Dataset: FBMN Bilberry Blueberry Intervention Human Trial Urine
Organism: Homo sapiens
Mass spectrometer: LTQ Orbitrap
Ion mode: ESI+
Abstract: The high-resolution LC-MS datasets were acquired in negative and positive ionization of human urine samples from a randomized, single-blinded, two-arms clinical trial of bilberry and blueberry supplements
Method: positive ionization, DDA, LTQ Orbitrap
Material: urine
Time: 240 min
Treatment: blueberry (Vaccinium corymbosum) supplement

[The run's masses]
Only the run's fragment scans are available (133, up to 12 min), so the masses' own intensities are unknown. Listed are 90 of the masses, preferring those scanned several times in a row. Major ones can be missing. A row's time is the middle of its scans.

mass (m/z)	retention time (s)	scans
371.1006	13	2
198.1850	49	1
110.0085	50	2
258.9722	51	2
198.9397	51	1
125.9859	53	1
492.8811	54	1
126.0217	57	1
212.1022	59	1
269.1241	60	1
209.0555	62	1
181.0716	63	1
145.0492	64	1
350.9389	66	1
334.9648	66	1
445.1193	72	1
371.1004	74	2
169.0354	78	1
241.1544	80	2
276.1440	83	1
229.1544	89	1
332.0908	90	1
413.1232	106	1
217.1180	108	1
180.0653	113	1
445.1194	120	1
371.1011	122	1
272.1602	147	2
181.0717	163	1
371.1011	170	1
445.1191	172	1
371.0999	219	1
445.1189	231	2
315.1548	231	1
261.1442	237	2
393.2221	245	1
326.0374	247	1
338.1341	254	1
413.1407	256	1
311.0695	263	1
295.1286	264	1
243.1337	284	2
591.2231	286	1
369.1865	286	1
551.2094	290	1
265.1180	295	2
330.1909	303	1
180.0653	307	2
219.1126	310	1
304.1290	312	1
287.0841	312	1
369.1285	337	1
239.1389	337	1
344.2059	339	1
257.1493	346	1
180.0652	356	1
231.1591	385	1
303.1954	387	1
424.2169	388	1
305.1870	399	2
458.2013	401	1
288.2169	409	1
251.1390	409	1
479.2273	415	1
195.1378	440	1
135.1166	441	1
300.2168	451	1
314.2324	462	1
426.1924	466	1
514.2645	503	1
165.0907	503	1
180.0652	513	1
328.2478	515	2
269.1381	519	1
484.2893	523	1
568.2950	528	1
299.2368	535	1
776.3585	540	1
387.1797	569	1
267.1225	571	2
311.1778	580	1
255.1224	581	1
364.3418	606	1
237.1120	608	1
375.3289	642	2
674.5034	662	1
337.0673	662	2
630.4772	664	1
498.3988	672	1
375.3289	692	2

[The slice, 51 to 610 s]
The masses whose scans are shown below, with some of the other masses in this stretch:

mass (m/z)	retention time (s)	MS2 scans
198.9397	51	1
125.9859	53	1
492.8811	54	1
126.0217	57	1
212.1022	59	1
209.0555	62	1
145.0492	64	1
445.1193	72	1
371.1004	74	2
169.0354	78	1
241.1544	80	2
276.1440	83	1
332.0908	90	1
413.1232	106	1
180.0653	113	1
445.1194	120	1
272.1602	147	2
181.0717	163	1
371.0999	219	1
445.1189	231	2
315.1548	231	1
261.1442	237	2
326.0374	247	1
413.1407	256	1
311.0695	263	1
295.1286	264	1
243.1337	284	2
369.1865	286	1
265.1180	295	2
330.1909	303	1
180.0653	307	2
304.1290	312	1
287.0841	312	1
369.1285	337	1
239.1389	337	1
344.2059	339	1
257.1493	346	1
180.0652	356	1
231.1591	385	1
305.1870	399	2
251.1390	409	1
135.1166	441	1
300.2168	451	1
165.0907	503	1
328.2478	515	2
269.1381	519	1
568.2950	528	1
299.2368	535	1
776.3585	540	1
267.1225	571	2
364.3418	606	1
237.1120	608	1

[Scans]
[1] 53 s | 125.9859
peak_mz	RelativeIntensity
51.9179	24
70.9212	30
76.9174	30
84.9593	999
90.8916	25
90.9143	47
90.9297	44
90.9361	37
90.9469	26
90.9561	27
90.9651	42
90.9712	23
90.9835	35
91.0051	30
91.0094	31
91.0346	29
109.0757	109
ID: Reads as inorganic or metal-containing ion.

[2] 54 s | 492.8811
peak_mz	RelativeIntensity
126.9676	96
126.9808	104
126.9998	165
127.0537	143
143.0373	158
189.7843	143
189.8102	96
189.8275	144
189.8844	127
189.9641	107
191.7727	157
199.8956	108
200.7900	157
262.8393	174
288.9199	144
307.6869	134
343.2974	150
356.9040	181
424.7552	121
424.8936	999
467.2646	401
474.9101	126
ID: Reads as inorganic or metal-containing ion.

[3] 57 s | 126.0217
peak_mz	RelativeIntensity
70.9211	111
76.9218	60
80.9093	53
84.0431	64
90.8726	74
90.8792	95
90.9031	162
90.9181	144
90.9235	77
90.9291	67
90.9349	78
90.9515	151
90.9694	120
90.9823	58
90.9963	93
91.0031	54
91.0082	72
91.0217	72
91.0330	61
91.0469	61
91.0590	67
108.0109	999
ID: Tentatively Taurine, NCCS(=O)(=O)O (C2H7NO3S, [M+H]+). Class: Organic sulfonic acids and derivatives.
Possible structures for C2H7NO3S [M+H]+ (probability): Taurine, NCCS(=O)(=O)O: 0.62; N-hydroxyethanesulfonimidic acid, CCS(=O)(O)=NO: 0.04; not listed: 0.34

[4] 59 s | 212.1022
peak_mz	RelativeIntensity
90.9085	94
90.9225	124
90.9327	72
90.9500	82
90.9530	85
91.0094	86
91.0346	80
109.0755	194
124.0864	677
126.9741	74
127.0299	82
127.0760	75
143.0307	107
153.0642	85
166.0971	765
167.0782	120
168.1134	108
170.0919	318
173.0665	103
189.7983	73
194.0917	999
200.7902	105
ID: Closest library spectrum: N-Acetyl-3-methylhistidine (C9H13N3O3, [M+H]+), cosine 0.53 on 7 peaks; too weak to name it. Candidate ion formulas, none certain: C9H14N3O3+ 0.67. The first would be C9H13N3O3 as [M+H]+. Under C9H14N3O3+: fragments: 194.0917 C9H12N3O2+, 166.0971 C8H12N3O+. Losses from the precursor: H2O to 194.0917, C2H2O to 170.0919, CO2 to 168.1134, CH2O2 to 166.0971.

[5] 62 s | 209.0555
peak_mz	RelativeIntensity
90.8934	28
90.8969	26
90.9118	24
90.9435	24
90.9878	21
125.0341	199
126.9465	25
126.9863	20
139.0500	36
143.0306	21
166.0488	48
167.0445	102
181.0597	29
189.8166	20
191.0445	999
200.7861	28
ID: Assigned ions: 191.0445 C9H7N2O3+, 167.0445 C7H7N2O3+, 166.0488 C8H8NO3+, 125.0341 C5H5N2O2+. Ion C9H9N2O4+, likely [M+H]+ of C9H8N2O4; structure open.

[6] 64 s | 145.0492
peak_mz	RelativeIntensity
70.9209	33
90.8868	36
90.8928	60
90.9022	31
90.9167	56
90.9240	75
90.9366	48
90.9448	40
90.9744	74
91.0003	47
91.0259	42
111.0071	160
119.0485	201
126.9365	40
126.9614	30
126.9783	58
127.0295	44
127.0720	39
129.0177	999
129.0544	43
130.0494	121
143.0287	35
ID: The ion is C6H9O4+.

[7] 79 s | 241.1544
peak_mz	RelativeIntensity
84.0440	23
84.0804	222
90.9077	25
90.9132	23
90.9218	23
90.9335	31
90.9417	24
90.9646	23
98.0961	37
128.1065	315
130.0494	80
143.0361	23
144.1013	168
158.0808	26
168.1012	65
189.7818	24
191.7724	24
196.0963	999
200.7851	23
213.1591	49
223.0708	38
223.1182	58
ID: The ion is C12H21N2O3+.

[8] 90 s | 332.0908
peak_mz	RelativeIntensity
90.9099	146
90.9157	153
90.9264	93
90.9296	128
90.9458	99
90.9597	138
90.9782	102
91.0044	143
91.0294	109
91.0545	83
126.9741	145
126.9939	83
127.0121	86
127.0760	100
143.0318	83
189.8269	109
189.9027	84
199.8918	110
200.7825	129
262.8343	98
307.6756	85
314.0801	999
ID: Candidate ion formulas, none certain: C12H18N3O6S+ 0.12. Losses from the precursor: H2O to 314.0801.

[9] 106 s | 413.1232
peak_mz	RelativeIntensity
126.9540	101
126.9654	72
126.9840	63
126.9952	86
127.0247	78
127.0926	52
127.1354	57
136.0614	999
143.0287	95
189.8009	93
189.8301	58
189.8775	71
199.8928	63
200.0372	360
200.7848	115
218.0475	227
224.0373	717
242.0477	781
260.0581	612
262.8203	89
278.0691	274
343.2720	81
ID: Assigned product ions: 242.0477 C10H12NO4S+, 224.0373 C10H10NO3S+, 136.0614 C5H6N5+. Ion C15H21N6O6S+, likely [M+H]+ of C15H20N6O6S; structure open. Class: 5'-deoxyribonucleosides.
Possible structures for C15H20N6O6S [M+H]+ (probability): CC(=O)NC(CSCC1OC(n2cnc3c(N)ncnc32)C(O)C1O)C(=O)O (in silico): 0.19; not listed: 0.81

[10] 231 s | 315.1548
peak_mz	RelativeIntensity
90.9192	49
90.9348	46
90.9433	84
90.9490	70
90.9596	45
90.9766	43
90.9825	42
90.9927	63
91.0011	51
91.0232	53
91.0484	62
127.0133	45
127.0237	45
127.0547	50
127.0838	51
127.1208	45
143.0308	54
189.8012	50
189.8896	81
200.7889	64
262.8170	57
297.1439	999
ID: Tentative composition C14H23N2O6+.

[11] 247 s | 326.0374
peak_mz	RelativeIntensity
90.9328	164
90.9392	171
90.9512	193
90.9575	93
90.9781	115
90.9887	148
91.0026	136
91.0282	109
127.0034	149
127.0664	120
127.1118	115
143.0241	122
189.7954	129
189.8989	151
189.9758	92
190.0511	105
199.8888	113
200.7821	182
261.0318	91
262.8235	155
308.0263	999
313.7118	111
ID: Likely Urothion, CSc1c(C(O)CO)sc2nc3nc(N)[nH]c(=O)c3nc12 (C11H11N5O3S2, [M+H]+). Some main peaks are unassigned, so the spectrum may be mixed.

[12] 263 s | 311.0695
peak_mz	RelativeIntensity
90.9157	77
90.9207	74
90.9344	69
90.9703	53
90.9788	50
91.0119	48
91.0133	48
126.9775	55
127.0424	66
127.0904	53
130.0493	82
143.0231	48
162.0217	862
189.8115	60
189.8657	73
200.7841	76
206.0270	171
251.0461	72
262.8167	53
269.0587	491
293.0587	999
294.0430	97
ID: Ion C13H15N2O5S+, likely [M+H]+ of C13H14N2O5S; structure open. Class: Carboxylic acids and derivatives.

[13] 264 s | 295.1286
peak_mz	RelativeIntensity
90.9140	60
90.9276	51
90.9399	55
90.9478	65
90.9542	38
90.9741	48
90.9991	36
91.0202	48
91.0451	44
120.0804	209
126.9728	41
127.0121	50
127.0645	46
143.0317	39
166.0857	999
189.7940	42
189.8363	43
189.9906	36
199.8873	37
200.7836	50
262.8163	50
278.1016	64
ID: Tentatively Glutamylphenylalanine, NC(CCC(=O)NC(Cc1ccccc1)C(=O)O)C(=O)O (C14H18N2O5, [M+H]+). Class: Carboxylic acids and derivatives.
Possible structures for C14H18N2O5 [M+H]+ (probability): Glutamylphenylalanine, NC(CCC(=O)NC(Cc1ccccc1)C(=O)O)C(=O)O: 0.62; not listed: 0.38

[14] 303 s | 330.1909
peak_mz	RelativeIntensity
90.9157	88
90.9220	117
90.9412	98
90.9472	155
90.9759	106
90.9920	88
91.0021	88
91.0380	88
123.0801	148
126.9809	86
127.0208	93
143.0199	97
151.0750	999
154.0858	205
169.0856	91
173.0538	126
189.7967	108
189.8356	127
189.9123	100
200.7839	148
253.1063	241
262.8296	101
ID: Peaks explained: 253.1063 C13H17O5+, 154.0858 C8H12NO2+, 151.0750 C9H11O2+, 123.0801 C8H11O+. The ion is C16H28NO6+.
Possible structures for C16H27NO6 [M+H]+ (probability): COc1ccc(COCC(O)CNCCOCCO)cc1OC: 0.13; not listed: 0.87

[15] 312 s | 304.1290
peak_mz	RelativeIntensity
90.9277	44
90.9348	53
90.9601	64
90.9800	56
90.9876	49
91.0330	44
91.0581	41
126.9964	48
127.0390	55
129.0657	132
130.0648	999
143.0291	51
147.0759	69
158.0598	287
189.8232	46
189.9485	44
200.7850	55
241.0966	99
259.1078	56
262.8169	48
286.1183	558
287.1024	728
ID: Assigned ions: 287.1024 C15H15N2O4+, 286.1183 C15H16N3O3+, 158.0598 C10H8NO+, 130.0648 C9H8N+. Ion C15H18N3O4+, likely [M+H]+ of C15H17N3O4; structure open. Class: Carboxylic acids and derivatives.
Possible structures for C15H17N3O4 [M+H]+ (probability): indol-3-ylacetylglutamine, NC(=O)CCC(NC(=O)Cc1c[nH]c2ccccc12)C(=O)O: 0.38; NC(=O)CCC(NC(=O)Cc1cc2ccccc2[nH]1)C(=O)O: 0.04; not listed: 0.58

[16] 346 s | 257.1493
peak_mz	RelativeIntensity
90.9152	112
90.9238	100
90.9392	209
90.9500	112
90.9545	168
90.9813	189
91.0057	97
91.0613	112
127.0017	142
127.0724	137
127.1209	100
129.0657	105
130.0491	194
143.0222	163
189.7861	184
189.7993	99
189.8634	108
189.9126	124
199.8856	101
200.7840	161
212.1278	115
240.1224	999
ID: Ion C12H21N2O4+, likely [M+H]+ of C12H20N2O4; structure open.

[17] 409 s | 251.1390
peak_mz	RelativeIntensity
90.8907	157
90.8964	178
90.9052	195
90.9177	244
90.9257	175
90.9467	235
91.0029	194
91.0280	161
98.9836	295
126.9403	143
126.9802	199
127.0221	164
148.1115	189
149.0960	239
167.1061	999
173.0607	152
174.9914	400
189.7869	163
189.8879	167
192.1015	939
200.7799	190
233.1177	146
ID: Fragment formulas: 192.1015 C11H14NO2+, 167.1061 C10H15O2+, 149.0960 C10H13O+, 148.1115 C10H14N+. Tentative composition C13H19N2O3+. Some main peaks are unassigned, so the spectrum may be mixed.

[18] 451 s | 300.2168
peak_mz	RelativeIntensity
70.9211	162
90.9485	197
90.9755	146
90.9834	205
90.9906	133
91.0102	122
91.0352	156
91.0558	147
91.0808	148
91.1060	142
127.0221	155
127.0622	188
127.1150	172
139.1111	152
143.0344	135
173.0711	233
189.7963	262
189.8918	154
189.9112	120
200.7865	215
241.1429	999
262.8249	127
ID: The ion is C16H30NO4+. Some main peaks are unassigned, so the spectrum may be mixed.

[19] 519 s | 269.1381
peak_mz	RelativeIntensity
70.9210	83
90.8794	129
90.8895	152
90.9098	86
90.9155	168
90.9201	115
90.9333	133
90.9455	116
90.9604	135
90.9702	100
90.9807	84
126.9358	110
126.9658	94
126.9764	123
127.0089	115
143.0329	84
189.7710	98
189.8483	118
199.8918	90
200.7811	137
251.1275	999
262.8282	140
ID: Tentative composition C14H21O5+. Some main peaks are unassigned, so the spectrum may be mixed.

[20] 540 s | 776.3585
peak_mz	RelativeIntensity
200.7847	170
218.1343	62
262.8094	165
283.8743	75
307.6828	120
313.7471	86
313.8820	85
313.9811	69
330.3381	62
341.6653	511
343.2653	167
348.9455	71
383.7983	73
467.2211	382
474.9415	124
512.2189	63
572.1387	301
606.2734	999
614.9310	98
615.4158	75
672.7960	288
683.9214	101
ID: The ion is C40H54N7O5S2+. This scan alone may not settle the call.

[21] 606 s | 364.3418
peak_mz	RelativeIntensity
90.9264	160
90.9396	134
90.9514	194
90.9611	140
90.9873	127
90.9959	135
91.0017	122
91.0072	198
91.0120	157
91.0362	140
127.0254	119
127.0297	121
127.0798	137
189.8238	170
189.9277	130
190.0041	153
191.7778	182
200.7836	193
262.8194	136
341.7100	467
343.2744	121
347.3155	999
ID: Tentative composition C20H46NO4+. Some main peaks are unassigned, so the spectrum may be mixed.

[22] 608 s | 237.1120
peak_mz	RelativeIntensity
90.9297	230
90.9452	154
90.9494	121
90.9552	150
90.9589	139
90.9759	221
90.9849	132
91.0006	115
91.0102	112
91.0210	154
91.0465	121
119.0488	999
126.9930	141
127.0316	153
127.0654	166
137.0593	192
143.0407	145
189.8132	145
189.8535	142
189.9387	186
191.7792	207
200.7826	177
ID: Fragments: 137.0593 C8H9O2+, 119.0488 C8H7O+. Tentative composition C13H17O4+. Some main peaks are unassigned, so the spectrum may be mixed.

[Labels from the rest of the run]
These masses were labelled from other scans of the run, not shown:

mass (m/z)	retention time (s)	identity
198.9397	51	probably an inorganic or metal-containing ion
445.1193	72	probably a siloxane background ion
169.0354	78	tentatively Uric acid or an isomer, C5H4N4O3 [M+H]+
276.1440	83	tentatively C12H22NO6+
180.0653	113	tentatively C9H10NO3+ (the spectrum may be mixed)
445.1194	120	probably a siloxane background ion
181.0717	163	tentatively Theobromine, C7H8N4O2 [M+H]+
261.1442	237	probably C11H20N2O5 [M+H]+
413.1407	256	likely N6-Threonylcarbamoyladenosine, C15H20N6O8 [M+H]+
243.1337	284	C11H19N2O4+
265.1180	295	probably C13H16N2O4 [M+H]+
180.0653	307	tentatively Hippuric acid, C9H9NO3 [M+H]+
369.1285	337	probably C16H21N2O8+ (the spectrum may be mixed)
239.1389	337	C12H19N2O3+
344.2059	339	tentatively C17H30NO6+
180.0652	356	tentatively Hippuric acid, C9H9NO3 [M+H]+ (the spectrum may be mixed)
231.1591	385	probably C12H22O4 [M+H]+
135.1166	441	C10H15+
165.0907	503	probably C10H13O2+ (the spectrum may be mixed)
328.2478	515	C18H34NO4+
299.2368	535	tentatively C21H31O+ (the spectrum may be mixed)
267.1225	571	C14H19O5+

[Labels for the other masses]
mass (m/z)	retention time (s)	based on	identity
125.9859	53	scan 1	probably an inorganic or metal-containing ion
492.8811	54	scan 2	probably an inorganic or metal-containing ion
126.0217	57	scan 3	tentatively Taurine, C2H7NO3S [M+H]+
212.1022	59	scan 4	unknown
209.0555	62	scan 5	probably C9H8N2O4 [M+H]+
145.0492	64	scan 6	C6H9O4+
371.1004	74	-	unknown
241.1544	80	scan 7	C12H21N2O3+
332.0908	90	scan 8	unknown
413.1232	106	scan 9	probably C15H20N6O6S [M+H]+
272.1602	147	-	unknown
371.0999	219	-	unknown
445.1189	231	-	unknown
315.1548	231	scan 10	tentatively C14H23N2O6+
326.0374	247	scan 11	likely Urothion, C11H11N5O3S2 [M+H]+ (the spectrum may be mixed)
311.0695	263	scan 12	probably C13H14N2O5S [M+H]+
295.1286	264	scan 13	tentatively Glutamylphenylalanine, C14H18N2O5 [M+H]+
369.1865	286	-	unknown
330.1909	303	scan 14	C16H28NO6+
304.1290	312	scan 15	probably C15H17N3O4 [M+H]+
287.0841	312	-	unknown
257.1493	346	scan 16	probably C12H20N2O4 [M+H]+
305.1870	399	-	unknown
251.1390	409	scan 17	tentatively C13H19N2O3+ (the spectrum may be mixed)
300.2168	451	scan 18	probably C16H30NO4+ (the spectrum may be mixed)
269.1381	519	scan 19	tentatively C14H21O5+ (the spectrum may be mixed)
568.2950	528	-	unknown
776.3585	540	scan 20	probably C40H54N7O5S2+
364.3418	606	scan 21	tentatively C20H46NO4+ (the spectrum may be mixed)
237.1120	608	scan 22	tentatively C13H17O4+ (the spectrum may be mixed)